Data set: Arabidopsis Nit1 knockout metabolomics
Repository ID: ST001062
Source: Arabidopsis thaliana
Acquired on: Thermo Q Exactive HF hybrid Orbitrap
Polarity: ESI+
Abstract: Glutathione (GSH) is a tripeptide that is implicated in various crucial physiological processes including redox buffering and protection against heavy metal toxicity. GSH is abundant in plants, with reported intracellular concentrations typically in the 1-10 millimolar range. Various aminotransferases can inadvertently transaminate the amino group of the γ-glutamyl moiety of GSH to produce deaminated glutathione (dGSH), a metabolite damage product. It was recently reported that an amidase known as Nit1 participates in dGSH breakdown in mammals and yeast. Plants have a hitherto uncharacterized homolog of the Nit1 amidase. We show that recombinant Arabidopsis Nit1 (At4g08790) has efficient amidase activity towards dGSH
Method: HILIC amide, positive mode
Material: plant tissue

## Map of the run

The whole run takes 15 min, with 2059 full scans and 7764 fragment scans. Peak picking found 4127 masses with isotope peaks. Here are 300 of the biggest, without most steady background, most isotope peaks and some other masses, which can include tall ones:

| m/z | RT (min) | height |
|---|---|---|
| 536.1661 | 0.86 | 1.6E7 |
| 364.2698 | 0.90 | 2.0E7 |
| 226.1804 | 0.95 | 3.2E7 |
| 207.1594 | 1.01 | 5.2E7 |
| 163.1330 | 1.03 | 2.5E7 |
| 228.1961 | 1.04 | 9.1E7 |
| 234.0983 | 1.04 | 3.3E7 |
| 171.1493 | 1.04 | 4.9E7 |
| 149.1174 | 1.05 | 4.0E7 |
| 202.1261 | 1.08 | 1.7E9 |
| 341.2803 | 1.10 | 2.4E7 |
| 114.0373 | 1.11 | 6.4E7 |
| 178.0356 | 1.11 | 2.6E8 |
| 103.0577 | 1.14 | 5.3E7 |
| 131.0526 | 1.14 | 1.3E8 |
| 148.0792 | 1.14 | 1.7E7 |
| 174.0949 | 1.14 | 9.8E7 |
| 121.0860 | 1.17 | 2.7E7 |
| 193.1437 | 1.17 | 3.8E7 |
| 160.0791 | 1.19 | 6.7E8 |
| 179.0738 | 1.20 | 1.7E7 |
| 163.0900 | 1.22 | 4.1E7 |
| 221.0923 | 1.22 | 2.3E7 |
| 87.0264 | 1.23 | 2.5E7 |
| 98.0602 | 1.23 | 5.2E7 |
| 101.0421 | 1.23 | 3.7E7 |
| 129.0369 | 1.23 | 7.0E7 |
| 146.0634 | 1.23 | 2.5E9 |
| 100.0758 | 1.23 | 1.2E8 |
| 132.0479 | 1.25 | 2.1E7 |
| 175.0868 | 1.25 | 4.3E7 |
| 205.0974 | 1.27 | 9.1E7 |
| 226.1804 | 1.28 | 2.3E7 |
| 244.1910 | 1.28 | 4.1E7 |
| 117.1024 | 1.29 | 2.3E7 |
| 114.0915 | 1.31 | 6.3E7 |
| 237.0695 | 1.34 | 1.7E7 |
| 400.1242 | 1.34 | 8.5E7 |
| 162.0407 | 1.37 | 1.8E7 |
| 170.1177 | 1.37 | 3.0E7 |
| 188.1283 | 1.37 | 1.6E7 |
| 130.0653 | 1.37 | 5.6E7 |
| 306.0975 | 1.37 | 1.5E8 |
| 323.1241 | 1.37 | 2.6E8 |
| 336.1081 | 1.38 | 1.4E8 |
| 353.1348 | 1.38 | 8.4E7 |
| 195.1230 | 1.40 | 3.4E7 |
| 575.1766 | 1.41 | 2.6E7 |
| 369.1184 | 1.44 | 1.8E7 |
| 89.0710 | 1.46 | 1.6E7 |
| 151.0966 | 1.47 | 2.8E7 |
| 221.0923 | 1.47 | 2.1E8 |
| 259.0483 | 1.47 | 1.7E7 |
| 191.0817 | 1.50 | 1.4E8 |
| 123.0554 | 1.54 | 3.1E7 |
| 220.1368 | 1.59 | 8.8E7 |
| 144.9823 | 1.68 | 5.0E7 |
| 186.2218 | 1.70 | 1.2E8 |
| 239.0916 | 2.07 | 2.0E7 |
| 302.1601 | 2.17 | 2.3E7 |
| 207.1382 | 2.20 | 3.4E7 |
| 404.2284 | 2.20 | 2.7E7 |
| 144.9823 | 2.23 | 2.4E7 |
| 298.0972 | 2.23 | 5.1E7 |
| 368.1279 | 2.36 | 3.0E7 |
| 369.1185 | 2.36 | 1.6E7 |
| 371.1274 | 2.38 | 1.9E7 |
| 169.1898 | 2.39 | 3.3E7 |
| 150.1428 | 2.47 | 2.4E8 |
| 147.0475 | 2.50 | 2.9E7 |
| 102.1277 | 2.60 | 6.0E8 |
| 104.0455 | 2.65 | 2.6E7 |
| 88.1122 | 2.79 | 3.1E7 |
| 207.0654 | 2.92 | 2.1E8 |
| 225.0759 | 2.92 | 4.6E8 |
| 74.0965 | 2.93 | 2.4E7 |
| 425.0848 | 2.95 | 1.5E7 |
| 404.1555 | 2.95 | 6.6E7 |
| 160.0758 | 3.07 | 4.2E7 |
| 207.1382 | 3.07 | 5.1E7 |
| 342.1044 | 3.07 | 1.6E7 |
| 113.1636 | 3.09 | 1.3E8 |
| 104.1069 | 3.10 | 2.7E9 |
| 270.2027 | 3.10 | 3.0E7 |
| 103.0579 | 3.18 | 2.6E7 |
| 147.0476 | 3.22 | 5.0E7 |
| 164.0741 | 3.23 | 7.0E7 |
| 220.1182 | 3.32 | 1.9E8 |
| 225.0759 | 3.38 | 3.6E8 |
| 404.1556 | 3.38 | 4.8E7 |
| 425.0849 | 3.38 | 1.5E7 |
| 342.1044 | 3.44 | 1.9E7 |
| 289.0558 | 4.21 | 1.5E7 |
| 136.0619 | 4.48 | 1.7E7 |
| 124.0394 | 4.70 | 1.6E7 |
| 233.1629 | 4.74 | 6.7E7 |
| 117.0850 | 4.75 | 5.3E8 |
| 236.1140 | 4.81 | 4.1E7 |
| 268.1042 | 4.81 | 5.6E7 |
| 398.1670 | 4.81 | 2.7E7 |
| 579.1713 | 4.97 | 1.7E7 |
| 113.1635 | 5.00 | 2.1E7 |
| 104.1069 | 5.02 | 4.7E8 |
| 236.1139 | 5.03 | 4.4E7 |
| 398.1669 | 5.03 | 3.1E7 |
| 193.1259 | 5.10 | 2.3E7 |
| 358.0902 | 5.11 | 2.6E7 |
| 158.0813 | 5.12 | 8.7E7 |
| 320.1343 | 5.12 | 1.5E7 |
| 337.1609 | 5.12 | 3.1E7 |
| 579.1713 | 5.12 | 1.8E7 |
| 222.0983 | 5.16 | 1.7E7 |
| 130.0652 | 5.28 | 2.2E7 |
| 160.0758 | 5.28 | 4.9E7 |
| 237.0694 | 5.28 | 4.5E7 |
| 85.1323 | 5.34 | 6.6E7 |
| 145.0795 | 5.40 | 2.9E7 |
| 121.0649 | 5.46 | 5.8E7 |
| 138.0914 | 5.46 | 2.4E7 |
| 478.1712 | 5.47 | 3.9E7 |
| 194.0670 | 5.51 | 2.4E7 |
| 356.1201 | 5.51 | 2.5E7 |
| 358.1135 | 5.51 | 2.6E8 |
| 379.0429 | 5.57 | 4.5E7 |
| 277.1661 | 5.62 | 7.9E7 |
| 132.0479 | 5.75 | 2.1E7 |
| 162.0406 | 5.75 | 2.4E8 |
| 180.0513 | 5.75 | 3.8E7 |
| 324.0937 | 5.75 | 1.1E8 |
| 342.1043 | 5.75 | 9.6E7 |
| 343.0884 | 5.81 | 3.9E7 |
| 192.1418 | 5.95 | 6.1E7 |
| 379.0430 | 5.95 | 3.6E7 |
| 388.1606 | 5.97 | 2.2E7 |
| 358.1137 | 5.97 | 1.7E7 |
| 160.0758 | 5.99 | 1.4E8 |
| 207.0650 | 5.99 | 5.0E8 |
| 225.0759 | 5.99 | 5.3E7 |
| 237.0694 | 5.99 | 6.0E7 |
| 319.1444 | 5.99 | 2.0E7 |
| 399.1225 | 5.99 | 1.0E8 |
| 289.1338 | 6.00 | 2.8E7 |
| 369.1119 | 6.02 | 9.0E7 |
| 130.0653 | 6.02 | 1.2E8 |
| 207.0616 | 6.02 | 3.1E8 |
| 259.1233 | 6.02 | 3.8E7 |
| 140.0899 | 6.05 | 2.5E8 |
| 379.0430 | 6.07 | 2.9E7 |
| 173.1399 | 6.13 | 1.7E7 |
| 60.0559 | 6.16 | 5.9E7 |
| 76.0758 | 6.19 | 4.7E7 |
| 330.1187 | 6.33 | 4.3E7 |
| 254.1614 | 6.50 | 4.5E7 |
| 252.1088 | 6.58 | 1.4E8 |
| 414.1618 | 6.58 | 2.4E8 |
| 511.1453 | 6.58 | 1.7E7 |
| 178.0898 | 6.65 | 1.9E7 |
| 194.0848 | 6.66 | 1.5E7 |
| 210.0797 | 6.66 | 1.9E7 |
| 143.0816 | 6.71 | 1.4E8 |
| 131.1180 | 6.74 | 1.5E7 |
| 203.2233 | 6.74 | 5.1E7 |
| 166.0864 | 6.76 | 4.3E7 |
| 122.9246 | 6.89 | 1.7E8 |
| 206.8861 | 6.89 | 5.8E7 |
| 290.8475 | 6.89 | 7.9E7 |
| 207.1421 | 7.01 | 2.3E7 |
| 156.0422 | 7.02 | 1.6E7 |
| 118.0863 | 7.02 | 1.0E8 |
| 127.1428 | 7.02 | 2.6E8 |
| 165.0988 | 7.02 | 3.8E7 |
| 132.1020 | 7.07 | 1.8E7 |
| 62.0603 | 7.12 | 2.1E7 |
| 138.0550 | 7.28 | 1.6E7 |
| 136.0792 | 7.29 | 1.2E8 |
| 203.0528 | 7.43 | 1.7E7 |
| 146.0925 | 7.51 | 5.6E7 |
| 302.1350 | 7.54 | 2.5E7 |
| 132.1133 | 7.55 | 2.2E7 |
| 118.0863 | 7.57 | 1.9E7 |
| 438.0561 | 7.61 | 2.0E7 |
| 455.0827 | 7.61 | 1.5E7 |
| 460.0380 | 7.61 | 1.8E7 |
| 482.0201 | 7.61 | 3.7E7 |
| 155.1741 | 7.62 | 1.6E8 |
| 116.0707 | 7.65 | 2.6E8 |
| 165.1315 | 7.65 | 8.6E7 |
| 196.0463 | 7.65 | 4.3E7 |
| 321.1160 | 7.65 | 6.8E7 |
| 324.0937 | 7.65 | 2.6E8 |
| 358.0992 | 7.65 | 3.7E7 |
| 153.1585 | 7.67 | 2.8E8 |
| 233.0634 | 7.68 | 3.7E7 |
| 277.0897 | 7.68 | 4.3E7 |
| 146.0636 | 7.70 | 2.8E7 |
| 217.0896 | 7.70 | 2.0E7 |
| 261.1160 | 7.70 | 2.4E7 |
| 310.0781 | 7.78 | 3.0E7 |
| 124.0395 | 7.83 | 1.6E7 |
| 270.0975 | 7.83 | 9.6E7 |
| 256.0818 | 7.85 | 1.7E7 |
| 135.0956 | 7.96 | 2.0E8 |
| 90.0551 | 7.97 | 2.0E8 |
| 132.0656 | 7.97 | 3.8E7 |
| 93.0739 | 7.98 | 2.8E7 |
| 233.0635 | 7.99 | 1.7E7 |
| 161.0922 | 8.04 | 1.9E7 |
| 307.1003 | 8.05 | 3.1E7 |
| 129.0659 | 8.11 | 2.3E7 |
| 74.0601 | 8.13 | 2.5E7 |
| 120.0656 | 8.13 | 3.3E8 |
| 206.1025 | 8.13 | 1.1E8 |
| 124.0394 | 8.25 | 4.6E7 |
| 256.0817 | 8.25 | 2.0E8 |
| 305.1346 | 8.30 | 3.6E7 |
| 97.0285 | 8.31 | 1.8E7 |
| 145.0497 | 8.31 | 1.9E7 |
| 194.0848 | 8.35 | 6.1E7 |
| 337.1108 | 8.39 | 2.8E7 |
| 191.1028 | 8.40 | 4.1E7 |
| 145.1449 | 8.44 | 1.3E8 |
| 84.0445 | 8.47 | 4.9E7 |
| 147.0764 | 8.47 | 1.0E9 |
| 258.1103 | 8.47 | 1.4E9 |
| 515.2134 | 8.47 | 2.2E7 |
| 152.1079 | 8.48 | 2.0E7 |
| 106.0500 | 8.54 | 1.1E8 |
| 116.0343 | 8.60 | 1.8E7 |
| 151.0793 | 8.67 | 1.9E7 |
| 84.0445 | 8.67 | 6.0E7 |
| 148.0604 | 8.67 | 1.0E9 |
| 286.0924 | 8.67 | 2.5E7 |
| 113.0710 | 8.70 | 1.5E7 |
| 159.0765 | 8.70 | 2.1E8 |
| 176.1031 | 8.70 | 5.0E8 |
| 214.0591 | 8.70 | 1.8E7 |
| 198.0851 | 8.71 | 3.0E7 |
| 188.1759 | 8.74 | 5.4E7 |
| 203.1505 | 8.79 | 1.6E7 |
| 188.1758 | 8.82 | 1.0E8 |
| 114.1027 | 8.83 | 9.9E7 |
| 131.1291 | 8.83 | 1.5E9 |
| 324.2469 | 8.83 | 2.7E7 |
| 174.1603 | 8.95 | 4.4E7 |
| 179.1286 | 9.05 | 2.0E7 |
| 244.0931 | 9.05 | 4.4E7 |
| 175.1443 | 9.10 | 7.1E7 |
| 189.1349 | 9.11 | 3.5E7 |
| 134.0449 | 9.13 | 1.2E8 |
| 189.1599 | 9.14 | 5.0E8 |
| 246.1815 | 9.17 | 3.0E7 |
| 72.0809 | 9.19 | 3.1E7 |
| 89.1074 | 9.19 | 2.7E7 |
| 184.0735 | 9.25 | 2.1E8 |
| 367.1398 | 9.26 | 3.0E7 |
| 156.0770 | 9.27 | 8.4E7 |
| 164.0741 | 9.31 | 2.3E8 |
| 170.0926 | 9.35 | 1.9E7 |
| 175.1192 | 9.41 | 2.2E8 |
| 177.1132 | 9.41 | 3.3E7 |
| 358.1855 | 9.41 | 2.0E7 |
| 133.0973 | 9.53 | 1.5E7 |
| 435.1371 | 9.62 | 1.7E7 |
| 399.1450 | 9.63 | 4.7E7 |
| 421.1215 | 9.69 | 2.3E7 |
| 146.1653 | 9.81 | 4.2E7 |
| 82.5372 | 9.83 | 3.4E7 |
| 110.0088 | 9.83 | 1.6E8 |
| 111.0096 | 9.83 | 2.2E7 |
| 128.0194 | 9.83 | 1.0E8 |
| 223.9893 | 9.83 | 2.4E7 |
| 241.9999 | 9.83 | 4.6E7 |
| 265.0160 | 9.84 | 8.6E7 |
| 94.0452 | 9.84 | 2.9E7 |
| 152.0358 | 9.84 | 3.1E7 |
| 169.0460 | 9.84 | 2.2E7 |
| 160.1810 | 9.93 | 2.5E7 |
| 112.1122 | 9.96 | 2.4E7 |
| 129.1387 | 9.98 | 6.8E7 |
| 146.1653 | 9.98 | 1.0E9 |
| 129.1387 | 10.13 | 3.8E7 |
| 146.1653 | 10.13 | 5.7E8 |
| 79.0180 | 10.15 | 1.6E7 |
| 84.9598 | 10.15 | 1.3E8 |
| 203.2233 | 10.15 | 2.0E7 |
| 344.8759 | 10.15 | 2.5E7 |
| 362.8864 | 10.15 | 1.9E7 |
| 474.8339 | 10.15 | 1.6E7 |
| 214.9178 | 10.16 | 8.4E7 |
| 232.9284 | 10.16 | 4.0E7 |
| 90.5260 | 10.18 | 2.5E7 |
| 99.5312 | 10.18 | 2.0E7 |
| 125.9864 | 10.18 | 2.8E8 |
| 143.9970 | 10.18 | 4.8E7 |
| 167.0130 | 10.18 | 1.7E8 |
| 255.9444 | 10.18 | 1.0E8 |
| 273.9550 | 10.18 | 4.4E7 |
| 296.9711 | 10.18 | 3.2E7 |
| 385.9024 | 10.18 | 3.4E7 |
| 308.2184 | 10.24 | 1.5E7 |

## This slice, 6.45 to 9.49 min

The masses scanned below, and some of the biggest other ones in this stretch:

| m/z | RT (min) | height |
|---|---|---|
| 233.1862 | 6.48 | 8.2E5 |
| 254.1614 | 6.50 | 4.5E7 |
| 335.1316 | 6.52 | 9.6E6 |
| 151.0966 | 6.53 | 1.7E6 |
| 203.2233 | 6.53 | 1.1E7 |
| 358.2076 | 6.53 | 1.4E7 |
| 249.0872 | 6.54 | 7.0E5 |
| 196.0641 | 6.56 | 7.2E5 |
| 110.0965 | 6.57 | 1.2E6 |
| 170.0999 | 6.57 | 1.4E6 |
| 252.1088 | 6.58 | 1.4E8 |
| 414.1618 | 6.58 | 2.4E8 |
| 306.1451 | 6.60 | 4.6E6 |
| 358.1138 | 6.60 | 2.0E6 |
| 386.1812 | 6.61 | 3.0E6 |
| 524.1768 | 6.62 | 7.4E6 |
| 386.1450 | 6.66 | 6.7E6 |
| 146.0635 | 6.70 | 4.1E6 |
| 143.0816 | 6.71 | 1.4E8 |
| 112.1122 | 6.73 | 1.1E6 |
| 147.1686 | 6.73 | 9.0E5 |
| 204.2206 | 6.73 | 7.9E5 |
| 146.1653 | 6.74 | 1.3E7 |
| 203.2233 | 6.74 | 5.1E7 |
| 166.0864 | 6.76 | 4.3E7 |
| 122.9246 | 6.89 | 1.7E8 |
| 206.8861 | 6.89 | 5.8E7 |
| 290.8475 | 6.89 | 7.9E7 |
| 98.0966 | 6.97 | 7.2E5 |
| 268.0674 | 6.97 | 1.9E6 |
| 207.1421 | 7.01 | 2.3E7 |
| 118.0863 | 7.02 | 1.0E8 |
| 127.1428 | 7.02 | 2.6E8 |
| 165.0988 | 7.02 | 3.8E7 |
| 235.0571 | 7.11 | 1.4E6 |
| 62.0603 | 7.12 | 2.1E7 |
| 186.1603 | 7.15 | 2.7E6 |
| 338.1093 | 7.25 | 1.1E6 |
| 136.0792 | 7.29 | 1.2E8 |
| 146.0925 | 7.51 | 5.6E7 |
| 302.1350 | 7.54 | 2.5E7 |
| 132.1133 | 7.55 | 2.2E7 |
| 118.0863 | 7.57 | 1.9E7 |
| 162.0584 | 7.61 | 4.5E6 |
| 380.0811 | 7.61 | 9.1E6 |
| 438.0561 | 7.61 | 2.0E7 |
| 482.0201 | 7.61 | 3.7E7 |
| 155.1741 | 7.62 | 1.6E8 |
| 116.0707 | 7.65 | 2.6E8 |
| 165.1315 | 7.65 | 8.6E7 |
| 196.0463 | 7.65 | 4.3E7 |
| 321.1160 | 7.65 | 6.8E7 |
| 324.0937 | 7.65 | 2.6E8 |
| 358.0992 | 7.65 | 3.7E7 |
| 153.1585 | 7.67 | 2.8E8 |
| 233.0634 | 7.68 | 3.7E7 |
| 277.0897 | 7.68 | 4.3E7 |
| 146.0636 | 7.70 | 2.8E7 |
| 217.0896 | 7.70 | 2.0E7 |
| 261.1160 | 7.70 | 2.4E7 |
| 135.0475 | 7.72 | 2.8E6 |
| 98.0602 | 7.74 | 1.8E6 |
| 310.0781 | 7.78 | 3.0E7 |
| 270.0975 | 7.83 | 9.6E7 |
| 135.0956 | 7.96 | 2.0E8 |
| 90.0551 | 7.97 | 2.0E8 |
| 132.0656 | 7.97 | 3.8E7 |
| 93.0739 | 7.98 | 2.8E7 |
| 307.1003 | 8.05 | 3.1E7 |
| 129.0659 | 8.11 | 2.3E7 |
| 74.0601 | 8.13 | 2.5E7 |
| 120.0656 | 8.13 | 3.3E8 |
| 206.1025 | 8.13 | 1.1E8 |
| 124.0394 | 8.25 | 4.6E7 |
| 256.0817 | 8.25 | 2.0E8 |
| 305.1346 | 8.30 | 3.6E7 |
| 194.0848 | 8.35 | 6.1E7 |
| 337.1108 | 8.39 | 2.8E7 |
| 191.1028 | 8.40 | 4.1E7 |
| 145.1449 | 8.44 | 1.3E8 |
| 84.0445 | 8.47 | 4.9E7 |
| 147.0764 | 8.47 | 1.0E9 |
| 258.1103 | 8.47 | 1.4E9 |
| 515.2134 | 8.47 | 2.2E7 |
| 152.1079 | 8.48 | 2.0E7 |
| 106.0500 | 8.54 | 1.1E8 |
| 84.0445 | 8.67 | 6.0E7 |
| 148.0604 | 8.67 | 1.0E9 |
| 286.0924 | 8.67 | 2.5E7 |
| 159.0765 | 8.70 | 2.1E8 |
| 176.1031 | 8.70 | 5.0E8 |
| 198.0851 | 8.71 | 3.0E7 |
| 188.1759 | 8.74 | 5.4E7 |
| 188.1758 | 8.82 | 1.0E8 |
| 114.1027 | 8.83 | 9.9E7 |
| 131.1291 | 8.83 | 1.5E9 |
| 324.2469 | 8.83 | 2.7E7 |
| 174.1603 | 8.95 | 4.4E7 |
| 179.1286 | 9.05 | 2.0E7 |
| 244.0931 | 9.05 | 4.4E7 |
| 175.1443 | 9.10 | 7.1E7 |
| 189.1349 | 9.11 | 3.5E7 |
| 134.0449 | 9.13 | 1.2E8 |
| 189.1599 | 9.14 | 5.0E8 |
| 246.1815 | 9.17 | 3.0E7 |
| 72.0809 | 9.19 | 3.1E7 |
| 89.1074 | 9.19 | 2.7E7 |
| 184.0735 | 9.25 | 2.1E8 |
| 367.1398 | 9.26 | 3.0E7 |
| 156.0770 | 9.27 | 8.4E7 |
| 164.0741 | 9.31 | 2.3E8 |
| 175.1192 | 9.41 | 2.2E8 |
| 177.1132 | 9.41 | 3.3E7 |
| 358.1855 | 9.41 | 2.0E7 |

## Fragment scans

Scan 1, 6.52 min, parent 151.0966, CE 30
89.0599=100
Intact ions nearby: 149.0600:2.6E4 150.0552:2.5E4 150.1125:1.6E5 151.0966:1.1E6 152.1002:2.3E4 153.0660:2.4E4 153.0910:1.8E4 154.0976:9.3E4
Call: Ion formula C6H15O4+; adduct and structure open. (p = 1.00) Likely class: Organooxygen compounds.

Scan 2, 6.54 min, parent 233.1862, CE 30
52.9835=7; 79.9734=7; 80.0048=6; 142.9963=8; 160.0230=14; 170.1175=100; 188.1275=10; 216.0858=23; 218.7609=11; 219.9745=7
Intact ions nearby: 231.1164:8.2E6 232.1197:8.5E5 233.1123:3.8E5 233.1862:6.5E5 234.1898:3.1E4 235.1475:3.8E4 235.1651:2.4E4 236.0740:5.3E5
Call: Losses from the precursor: C2H7N to 188.1275. Ion formula probably C11H25N2O3+. This scan alone may not settle the call. (p = 0.71).
Candidates for C11H21NO3 [M+NH4]+, with the chance of each:
  Ethyl 3-(N-butylacetamido)propionate, CCCCN(CCC(=O)OCC)C(C)=O: 11%
  none of these: 89%

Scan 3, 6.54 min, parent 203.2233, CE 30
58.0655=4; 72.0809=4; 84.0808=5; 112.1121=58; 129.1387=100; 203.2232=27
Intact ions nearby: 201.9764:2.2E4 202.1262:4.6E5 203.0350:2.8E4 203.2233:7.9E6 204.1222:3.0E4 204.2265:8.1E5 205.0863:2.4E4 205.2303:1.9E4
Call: C10H27N4+; most likely C10H26N4 as [M+H]+. No structure assigned. (p = 1.00) Likely class: Organonitrogen compounds.

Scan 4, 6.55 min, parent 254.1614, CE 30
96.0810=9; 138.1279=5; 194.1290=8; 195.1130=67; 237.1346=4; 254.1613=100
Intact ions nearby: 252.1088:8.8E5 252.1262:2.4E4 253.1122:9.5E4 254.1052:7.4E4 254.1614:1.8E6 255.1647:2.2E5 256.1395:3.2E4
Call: [M+H]+ of C11H19N5O2; a weak lead is Verpacamide A, NC(N)=NCCCC1NC(=O)C2CCCN2C1=O or something close to it. (p = 0.58) Likely class: Carboxylic acids and derivatives.

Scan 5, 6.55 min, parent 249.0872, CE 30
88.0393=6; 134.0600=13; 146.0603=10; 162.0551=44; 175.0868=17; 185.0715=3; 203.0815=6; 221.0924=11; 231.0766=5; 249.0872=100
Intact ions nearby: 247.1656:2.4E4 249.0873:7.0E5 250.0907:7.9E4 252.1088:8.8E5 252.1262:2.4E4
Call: C12H13N2O4+; most likely C12H12N2O4 as [M+H]+. No structure assigned. (p = 0.71).
Candidates for C12H12N2O4 [M+H]+, with the chance of each:
  2-formamido-3-(5-hydroxy-1H-indol-3-yl)propanoic acid, O=CNC(Cc1c[nH]c2ccc(O)cc12)C(=O)O: 43%
  none of these: 57%

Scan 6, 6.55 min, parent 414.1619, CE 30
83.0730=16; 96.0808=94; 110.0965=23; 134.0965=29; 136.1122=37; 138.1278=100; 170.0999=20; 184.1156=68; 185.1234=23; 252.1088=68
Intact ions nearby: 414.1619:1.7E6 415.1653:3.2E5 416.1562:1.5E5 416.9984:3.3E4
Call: Losses from the precursor: C6H10O5 to 252.1088. C16H32NO7S2+; most likely C16H31NO7S2 as [M+H]+. No structure assigned. (p = 0.76).
Candidates for C16H31NO7S2 [M+H]+, with the chance of each:
  CS(=O)CCCCCCCCC(=NO)SC1OC(CO)C(O)C(O)C1O: 15%
  none of these: 85%

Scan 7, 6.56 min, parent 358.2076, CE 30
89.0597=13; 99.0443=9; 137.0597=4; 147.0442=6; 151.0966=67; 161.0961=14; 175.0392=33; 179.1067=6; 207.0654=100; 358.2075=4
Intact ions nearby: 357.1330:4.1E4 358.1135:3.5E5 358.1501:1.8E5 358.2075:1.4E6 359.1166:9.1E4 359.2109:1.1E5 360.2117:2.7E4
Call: Fragments with one fitting formula: 151.0966 C6H15O4+, 99.0443 C5H7O2+, 89.0597 C4H9O2+.

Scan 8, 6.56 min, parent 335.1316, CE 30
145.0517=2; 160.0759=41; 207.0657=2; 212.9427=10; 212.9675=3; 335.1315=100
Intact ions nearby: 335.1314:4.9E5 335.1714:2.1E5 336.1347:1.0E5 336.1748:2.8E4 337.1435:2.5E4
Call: Ion formula probably C12H24NaO9+. This scan alone may not settle the call.

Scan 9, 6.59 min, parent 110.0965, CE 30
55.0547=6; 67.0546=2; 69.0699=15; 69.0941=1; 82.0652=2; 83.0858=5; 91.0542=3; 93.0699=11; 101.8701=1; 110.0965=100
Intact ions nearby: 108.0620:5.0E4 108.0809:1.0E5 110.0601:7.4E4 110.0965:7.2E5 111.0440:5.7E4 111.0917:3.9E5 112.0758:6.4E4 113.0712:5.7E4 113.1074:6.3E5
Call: Elutes with scan 6, whose fragments include this mass, so it may be a piece formed before the scan. Going by this scan only: Ion formula C7H12N+; adduct and structure open. (p = 1.00) Likely class: Organonitrogen compounds.

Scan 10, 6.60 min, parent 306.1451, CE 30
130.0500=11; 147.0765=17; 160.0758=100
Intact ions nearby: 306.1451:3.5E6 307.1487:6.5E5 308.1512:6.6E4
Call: C15H20N3O4+; most likely C15H19N3O4 as [M+H]+. No structure assigned. (p = 0.98). Likely class: Carboxylic acids and derivatives.
Candidates for C15H19N3O4 [M+H]+, with the chance of each:
  NC(=O)CCC(NCCc1c[nH]c2ccc(O)cc12)C(=O)O: 10%
  NC(CCC(=O)NCCc1c[nH]c2ccc(O)cc12)C(=O)O: 7%
  none of these: 83%

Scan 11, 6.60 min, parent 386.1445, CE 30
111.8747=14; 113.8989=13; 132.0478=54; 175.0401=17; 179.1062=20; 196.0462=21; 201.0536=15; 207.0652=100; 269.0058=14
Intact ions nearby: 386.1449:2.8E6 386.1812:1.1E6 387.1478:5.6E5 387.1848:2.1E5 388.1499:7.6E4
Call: Ion formula C17H24NO9+; adduct and structure open. This scan alone may not settle the call. (p = 0.92)

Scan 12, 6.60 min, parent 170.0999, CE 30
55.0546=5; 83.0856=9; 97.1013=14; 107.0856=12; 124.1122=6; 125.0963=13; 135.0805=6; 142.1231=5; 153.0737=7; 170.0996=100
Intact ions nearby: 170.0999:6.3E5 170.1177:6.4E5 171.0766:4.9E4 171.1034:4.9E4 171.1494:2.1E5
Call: Appears at about the same time as scan 6, whose fragments include this mass, so it may be a piece formed before the scan. From this scan alone: Losses from the precursor: NH3 to 153.0737. Ion formula probably C9H16NS+. Possibly formed in the source. (p = 0.77) The spectrum may be mixed.

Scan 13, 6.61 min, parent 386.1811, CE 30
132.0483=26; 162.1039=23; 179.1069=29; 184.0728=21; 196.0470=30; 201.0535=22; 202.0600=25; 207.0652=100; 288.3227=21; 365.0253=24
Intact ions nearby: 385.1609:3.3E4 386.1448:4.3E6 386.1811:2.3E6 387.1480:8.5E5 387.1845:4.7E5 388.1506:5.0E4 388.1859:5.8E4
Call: Ion formula C18H28NO8+; adduct and structure open. This scan alone may not settle the call. (p = 0.91) The spectrum may be mixed.

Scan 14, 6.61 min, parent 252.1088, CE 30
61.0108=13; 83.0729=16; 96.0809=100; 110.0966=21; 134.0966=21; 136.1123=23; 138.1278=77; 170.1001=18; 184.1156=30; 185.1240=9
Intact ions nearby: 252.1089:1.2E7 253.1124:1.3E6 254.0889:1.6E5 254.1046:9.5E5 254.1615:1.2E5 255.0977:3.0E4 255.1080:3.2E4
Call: Appears at about the same time as scan 6, which has this ion among its fragments, so it may be a piece formed before the scan. Going by this scan only: Ion formula probably C10H22NO2S2+. Another ion of the same compound would help confirm this. (p = 0.87)

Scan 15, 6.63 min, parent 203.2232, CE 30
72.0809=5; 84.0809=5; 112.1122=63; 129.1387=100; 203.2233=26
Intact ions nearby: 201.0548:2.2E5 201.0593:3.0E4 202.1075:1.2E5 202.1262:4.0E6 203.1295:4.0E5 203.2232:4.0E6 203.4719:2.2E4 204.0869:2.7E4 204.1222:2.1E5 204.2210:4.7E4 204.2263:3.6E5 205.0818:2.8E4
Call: C10H27N4+; most likely C10H26N4 as [M+H]+. No structure assigned. (p = 0.99) Likely class: Organonitrogen compounds.

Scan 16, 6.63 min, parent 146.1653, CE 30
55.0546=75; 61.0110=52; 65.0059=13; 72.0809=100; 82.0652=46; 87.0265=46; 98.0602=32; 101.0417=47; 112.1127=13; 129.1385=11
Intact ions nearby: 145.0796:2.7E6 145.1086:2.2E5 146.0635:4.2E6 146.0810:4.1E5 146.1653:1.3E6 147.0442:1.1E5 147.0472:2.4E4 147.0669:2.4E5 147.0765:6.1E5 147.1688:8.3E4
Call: [M+H]+ of C7H19N3; probably spermidine, NCCCCNCCCN or a near isomer. The spectrum may be mixed.

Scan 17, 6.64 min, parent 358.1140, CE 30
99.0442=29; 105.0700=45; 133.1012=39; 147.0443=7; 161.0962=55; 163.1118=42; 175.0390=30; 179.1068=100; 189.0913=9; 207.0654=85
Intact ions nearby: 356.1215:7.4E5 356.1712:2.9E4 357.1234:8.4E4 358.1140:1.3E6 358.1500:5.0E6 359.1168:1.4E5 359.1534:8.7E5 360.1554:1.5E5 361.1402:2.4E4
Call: Tentatively Sinapoyl malate, COc1cc(C=CC(=O)OC(CC(=O)O)C(=O)O)cc(OC)c1O (C15H16O9, [M+NH4]+). Another ion of the same compound would help confirm this. (p = 0.65) The spectrum may be mixed.

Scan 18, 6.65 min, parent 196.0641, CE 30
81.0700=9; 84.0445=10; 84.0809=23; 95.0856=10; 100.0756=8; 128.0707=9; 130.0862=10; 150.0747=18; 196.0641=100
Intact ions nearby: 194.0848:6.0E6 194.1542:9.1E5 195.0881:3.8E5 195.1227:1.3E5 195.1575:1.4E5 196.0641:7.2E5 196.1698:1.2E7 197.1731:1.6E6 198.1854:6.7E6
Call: [M+H]+ of C6H13NO4S, probably MES, O=S(=O)(O)CCN1CCOCC1. This scan alone may not settle the call. (p = 0.88) The spectrum may be mixed.
Candidates for C6H13NO4S [M+H]+, with the chance of each:
  MES, O=S(=O)(O)CCN1CCOCC1: 88%
  none of these: 12%

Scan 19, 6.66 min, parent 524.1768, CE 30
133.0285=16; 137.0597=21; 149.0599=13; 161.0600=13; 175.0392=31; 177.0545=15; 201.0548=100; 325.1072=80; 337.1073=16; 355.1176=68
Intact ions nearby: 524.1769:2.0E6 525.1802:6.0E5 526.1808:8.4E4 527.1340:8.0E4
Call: Tentatively Feruloylmalate(4-O-8)Coniferyl alcohol-2, COc1cc(C(O)C(CO)Oc2ccc(C=CC(=O)OC(CC(=O)O)C(=O)O)cc2OC)ccc1O (C24H26O12, [M+NH4]+). (p = 0.61).
Candidates for C24H26O12 [M+NH4]+, with the chance of each:
  Feruloylmalate(4-O-8)Coniferyl alcohol-2, COc1cc(C(O)C(CO)Oc2ccc(C=CC(=O)OC(CC(=O)O)C(=O)O)cc2OC)ccc1O: 61%
  none of these: 39%

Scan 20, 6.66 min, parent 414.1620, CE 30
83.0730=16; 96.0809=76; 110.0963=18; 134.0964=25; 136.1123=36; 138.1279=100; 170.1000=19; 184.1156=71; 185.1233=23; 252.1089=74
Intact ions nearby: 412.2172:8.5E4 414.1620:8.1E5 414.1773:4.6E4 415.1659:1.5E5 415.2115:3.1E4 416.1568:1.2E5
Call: Losses from the precursor: C6H10O5 to 252.1089. C16H32NO7S2+; most likely C16H31NO7S2 as [M+H]+. No structure assigned. (p = 0.76). Likely class: Organooxygen compounds.
Candidates for C16H31NO7S2 [M+H]+, with the chance of each:
  CS(=O)CCCCCCCCC(=NO)SC1OC(CO)C(O)C(O)C1O: 15%
  none of these: 85%

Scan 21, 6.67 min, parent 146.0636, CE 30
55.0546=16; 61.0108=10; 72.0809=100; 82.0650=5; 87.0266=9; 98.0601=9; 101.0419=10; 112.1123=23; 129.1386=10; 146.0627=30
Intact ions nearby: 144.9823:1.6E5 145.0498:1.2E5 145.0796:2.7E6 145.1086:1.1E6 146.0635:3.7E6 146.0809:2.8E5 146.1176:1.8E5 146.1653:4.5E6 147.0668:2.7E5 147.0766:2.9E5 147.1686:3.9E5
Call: [M+H]+ of C6H11NOS; a weak lead is 5-methylsulfinylpentyl nitrile, C[S+]([O-])CCCCC#N or something close to it. (p = 0.51) The spectrum may be mixed.
Candidates for C6H11NOS [M+H]+, with the chance of each:
  5-methylsulfinylpentyl nitrile, C[S+]([O-])CCCCC#N: 38%
  none of these: 62%

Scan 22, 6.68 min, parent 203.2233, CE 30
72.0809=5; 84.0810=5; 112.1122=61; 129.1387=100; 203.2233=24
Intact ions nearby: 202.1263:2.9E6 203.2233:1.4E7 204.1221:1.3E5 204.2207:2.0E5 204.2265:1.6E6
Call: C10H27N4+; most likely C10H26N4 as [M+H]+. No structure assigned. (p = 1.00) Likely class: Organonitrogen compounds.

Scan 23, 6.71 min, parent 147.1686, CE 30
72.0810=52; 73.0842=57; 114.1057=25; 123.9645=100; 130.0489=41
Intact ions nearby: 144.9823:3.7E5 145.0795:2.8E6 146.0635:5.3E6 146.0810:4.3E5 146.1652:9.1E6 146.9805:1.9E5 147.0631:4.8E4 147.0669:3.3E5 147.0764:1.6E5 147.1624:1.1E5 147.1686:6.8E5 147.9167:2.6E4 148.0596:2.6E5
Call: Ion formula C7H20N3+; adduct and structure open. What was isolated is the M+1 isotope of that ion. The spectrum may be mixed.

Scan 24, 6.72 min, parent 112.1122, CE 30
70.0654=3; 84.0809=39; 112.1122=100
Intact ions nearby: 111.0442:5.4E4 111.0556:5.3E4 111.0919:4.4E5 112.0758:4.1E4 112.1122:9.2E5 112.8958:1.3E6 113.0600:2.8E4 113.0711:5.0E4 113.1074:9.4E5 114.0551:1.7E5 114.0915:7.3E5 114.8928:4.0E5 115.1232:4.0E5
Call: Ion formula C7H14N+; adduct and structure open. Possibly formed in the source. (p = 1.00)

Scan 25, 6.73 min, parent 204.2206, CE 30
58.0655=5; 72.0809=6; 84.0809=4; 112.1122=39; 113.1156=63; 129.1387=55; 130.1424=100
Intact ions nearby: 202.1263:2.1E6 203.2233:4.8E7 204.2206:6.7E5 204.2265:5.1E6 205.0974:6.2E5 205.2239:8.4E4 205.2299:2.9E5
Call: No confident match or formula. The spectrum may be mixed.

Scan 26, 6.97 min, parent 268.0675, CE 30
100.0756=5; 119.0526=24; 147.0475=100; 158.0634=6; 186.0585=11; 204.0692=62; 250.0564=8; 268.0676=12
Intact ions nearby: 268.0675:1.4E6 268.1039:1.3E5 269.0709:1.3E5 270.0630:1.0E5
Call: C9H18NO4S2+; most likely C9H17NO4S2 as [M+H]+. No structure assigned. (p = 0.99) Likely class: Carboxylic acids and derivatives.

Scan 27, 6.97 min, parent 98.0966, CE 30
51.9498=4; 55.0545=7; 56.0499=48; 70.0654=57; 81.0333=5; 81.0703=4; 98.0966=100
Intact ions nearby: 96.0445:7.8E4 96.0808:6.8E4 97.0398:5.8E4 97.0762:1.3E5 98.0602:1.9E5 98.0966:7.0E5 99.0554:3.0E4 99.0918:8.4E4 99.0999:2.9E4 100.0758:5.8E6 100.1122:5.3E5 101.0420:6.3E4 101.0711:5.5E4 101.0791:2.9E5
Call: Ion formula C6H12N+; adduct and structure open. (p = 1.00)

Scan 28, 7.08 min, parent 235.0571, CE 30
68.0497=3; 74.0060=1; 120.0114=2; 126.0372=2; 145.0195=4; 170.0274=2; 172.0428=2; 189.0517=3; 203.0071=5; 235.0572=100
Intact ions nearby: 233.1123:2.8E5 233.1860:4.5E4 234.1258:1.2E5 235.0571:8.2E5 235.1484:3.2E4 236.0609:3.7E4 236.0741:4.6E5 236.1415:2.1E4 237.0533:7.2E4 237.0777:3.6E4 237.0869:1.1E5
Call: Formula only (level 4): C8H14N2O2S2, [M+H]+.

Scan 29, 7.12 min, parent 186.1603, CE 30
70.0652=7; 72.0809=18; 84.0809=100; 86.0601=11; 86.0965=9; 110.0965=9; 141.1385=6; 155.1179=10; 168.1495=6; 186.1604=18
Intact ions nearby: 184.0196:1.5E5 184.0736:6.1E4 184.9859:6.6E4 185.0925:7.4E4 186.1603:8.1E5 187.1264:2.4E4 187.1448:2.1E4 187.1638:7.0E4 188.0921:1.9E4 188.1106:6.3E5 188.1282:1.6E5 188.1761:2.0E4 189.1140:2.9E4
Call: Ion formula C9H20N3O+; adduct and structure open. (p = 0.99) Likely class: Carboxylic acids and derivatives.

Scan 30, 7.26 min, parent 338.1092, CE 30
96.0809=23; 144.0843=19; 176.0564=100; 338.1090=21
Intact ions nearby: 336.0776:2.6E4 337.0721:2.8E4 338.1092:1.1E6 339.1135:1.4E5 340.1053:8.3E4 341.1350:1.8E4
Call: Ion formula C13H24NO5S2+; adduct and structure open. (p = 0.97) Likely class: Organooxygen compounds.

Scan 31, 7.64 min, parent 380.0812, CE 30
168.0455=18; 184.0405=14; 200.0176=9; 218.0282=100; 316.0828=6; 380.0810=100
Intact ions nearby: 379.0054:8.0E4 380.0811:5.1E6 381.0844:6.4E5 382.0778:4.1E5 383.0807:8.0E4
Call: C12H23NNaO7S2+; most likely C12H23NO7S2 as [M+Na]+. No structure assigned. (p = 0.99). Likely class: Organooxygen compounds.
Candidates for C12H23NO7S2 [M+Na]+, with the chance of each:
  CS(=O)CCCCC(=NO)SC1OC(CO)C(O)C(O)C1O: 47%
  none of these: 53%

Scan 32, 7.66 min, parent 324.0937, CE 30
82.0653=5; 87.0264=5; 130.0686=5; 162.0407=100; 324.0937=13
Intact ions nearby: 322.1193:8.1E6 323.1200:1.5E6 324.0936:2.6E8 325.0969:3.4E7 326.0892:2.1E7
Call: Ion formula probably C12H22NO5S2+. (p = 0.84)

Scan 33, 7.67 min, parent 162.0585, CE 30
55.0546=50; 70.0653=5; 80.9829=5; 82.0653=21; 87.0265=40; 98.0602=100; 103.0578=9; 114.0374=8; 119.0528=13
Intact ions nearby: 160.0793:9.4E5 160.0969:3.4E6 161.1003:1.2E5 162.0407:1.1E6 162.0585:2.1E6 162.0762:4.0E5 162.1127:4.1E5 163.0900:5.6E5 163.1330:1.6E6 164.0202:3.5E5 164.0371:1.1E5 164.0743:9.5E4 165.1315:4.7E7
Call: Ion formula C6H12NO2S+; adduct and structure open. (p = 0.94)

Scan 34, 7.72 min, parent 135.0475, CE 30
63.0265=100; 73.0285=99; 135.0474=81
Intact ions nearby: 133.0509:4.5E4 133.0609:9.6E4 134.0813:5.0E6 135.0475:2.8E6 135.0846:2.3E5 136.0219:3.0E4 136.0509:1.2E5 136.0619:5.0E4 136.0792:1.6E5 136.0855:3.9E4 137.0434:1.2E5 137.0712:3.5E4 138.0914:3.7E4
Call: C5H11O2S+; most likely C5H10O2S as [M+H]+. No structure assigned. (p = 0.81)

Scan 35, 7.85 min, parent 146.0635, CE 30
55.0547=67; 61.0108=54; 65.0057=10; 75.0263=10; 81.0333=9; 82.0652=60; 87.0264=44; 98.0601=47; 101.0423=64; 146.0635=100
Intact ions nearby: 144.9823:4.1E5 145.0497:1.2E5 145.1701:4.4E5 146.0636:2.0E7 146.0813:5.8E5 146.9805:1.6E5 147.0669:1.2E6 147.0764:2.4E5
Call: Ion formula C6H12NOS+; adduct and structure open. (p = 1.00)

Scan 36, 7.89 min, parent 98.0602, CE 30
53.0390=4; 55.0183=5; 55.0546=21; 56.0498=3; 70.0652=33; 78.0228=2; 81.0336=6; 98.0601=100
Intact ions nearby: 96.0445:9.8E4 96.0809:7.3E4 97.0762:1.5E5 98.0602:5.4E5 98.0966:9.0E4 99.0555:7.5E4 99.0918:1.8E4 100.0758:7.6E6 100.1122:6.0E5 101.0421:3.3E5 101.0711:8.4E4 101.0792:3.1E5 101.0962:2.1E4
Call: Ion formula C5H8NO+; adduct and structure open. Possibly formed in the source. (p = 1.00)

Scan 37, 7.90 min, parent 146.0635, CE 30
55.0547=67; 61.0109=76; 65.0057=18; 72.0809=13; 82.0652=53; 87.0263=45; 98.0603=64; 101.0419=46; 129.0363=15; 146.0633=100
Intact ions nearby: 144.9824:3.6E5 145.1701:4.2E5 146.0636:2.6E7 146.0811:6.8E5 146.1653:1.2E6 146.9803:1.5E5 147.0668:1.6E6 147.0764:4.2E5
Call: Ion formula C6H12NOS+; adduct and structure open. (p = 1.00)

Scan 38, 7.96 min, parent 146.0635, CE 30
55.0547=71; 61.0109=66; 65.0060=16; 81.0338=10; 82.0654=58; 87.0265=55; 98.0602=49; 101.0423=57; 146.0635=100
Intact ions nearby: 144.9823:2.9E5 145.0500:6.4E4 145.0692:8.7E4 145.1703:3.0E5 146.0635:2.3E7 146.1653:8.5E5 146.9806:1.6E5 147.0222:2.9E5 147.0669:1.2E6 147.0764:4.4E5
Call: Ion formula C6H12NOS+; adduct and structure open. (p = 1.00) Likely class: Sulfoxides.

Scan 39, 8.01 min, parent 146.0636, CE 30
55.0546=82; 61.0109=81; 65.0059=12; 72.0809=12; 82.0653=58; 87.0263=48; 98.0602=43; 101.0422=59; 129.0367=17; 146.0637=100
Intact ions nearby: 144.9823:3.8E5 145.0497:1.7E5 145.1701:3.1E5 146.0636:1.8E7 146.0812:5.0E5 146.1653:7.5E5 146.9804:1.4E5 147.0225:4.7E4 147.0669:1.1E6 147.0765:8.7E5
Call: Ion formula C6H12NOS+; adduct and structure open. (p = 1.00) Likely class: Sulfoxides.

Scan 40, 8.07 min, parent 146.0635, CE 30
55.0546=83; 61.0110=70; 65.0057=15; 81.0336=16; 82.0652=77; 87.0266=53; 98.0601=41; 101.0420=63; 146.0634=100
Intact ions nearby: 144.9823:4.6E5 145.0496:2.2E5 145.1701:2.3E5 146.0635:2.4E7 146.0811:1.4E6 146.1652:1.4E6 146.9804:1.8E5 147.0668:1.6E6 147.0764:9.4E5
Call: Ion formula C6H12NOS+; adduct and structure open. (p = 1.00) Likely class: Sulfoxides.

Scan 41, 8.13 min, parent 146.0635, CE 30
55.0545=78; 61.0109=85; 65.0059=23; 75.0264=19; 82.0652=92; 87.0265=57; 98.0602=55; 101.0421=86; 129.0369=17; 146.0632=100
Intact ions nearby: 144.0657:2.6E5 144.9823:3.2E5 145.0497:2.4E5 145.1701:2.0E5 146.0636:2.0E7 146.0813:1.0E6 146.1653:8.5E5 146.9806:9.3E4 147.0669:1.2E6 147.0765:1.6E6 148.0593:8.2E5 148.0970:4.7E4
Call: Ion formula C6H12NOS+; adduct and structure open. (p = 1.00) Likely class: Sulfoxides.

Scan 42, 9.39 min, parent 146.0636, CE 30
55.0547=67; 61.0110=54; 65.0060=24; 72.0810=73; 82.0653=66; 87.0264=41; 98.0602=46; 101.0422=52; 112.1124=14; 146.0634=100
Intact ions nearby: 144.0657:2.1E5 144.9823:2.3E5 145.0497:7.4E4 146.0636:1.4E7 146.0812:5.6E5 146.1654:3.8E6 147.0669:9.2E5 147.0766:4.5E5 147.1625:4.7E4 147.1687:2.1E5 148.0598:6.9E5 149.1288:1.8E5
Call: Ion formula C6H12NOS+; adduct and structure open. (p = 1.00) Likely class: Sulfoxides.

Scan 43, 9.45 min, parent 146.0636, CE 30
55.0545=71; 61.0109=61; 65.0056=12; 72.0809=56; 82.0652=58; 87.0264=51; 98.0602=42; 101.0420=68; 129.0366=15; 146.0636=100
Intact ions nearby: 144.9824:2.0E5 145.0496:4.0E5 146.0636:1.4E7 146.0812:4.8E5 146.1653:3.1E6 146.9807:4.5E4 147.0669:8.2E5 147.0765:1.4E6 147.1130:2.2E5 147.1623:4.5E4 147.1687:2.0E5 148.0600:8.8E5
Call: Ion formula C6H12NOS+; adduct and structure open. (p = 1.00)

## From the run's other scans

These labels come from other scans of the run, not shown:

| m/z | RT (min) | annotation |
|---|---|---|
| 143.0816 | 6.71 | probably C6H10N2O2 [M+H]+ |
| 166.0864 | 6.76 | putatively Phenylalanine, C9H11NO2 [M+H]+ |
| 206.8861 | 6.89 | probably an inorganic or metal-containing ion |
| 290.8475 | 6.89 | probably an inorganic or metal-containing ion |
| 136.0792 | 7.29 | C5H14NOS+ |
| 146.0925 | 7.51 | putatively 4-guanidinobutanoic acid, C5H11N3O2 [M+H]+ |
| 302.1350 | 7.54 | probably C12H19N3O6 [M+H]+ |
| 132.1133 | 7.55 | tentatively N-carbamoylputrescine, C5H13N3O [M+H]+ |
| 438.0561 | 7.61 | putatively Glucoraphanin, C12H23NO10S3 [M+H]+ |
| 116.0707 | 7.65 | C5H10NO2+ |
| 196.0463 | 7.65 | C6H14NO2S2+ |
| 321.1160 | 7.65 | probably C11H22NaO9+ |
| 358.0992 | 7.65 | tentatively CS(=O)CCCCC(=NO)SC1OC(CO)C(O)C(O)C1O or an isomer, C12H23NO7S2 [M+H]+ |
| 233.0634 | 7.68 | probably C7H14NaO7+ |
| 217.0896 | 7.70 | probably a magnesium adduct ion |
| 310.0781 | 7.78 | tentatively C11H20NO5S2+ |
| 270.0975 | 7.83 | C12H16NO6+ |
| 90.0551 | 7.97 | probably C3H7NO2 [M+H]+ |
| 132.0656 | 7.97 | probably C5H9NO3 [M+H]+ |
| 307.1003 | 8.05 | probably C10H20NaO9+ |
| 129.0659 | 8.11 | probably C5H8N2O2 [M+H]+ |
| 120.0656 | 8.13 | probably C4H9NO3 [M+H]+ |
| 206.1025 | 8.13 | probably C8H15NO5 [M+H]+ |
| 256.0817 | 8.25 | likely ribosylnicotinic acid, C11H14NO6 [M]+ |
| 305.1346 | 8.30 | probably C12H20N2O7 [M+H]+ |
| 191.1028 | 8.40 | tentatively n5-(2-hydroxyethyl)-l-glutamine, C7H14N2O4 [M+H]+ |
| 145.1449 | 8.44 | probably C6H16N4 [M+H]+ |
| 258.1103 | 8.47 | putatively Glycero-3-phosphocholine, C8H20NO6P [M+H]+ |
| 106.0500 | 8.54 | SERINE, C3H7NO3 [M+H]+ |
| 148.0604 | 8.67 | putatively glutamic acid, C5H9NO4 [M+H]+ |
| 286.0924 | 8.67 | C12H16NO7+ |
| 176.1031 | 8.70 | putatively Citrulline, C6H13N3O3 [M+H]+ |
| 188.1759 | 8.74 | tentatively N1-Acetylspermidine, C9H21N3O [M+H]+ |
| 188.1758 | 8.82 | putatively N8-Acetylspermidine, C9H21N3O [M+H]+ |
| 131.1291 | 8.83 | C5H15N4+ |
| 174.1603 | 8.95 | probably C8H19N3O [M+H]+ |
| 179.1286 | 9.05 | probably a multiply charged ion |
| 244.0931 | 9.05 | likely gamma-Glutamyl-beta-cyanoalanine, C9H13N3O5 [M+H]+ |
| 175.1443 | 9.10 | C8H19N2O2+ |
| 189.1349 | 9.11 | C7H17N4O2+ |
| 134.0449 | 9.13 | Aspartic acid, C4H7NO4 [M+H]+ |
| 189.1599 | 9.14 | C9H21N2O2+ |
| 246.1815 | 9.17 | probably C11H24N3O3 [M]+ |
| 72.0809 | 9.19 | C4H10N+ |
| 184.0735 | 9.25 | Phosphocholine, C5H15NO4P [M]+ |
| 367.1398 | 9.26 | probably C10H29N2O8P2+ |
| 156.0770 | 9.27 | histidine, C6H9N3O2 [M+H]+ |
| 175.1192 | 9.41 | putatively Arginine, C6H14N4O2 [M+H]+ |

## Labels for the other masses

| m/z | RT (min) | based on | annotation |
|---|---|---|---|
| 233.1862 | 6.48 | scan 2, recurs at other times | tentatively C11H25N2O3+ (perhaps background, or a peak's tail) |
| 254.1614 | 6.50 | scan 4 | tentatively Verpacamide A or an isomer, C11H19N5O2 [M+H]+ |
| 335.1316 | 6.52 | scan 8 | tentatively C12H24NaO9+ |
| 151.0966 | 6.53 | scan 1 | C6H15O4+ |
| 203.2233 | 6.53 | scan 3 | probably C10H26N4 [M+H]+ |
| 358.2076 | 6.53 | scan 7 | unknown |
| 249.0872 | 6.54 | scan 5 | probably C12H12N2O4 [M+H]+ |
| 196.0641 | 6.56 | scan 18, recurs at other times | likely MES, C6H13NO4S [M+H]+ (the spectrum may be mixed), usually a lab contaminant (perhaps background, or a peak's tail) |
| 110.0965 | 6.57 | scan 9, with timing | C7H12N+, probably an in-source fragment of the molecule that gives 414.1618 (C16H31NO7S2) |
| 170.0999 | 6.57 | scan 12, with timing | C9H16NS+, probably an in-source fragment of the molecule that gives 414.1618 (C16H31NO7S2) |
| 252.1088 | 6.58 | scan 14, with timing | C10H22NO2S2+, probably an in-source fragment of the molecule that gives 414.1618 (C16H31NO7S2) |
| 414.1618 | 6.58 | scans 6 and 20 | probably C16H31NO7S2 [M+H]+ |
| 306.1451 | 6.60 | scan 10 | probably C15H19N3O4 [M+H]+ |
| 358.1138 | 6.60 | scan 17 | tentatively Sinapoyl malate, C15H16O9 [M+NH4]+ (the spectrum may be mixed) |
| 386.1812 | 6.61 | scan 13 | probably C18H28NO8+ (the spectrum may be mixed) |
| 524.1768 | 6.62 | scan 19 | tentatively Feruloylmalate(4-O-8)Coniferyl alcohol-2, C24H26O12 [M+NH4]+ |
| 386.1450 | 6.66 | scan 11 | probably C17H24NO9+ |
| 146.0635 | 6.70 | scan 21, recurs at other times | tentatively 5-methylsulfinylpentyl nitrile or an isomer, C6H11NOS [M+H]+ (the spectrum may be mixed) (perhaps background, or a peak's tail) |
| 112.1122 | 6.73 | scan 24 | C7H14N+ |
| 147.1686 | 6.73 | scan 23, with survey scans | probably an isotope peak of 146.1653 |
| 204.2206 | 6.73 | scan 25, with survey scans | probably an isotope peak of 203.2233 |
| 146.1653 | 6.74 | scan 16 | likely spermidine or an isomer, C7H19N3 [M+H]+ (the spectrum may be mixed) |
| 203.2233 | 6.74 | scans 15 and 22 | probably C10H26N4 [M+H]+ |
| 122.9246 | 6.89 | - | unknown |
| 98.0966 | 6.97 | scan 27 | C6H12N+ |
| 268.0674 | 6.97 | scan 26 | probably C9H17NO4S2 [M+H]+ |
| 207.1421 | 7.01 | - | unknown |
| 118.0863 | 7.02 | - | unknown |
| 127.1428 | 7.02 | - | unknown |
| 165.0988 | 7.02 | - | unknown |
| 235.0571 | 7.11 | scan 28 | probably C8H14N2O2S2 [M+H]+ |
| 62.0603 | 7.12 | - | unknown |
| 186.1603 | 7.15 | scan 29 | C9H20N3O+ |
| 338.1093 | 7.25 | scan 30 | C13H24NO5S2+ |
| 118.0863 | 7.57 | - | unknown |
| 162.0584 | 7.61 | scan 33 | C6H12NO2S+ |
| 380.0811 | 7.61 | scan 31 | probably C12H23NO7S2 [M+Na]+ |
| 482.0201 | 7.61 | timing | probably [M+2Na-H]+ of the molecule that gives 438.0561 (putatively Glucoraphanin) |
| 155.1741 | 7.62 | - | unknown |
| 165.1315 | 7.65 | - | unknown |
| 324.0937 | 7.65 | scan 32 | tentatively C12H22NO5S2+ |
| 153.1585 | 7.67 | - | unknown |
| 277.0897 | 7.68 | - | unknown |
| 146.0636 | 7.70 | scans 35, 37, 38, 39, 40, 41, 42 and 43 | C6H12NOS+ |
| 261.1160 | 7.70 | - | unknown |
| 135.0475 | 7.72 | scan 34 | probably C5H10O2S [M+H]+ |
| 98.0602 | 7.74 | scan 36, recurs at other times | C5H8NO+ (perhaps background, or a peak's tail) |
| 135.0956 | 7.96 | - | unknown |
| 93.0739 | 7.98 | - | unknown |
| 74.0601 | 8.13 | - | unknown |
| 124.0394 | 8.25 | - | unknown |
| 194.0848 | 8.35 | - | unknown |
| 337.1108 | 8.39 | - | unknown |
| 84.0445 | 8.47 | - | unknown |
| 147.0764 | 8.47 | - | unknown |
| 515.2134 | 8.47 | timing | probably [2M+H]+ of the molecule that gives 258.1103 (putatively Glycero-3-phosphocholine) |
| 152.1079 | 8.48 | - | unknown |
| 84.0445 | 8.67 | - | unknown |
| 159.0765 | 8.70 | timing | probably [M+H-NH3]+ of the molecule that gives 176.1031 (putatively Citrulline) |
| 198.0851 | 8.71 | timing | probably [M+Na]+ of the molecule that gives 176.1031 (putatively Citrulline) |
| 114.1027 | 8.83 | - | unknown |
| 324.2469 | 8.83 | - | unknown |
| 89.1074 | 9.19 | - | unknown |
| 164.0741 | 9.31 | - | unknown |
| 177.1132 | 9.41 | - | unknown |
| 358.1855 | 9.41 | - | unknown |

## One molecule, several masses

- At 6.58 min, 4 masses probably come from one molecule, C16H31NO7S2: 414.1618 [M+H]+, 110.0965 fragment, 170.0999 fragment and 252.1088 fragment.
- At 7.61 min, 2 masses probably come from one molecule, putatively Glucoraphanin (C12H23NO10S3): 438.0561 [M+H]+ and 482.0201 [M+2Na-H]+.
- At 8.47 min, 2 masses probably come from one molecule, putatively Glycero-3-phosphocholine (C8H20NO6P): 258.1103 [M+H]+ and 515.2134 [2M+H]+.
- At 8.70 min, 3 masses probably come from one molecule, putatively Citrulline (C6H13N3O3): 176.1031 [M+H]+, 198.0851 [M+Na]+ and 159.0765 [M+H-NH3]+.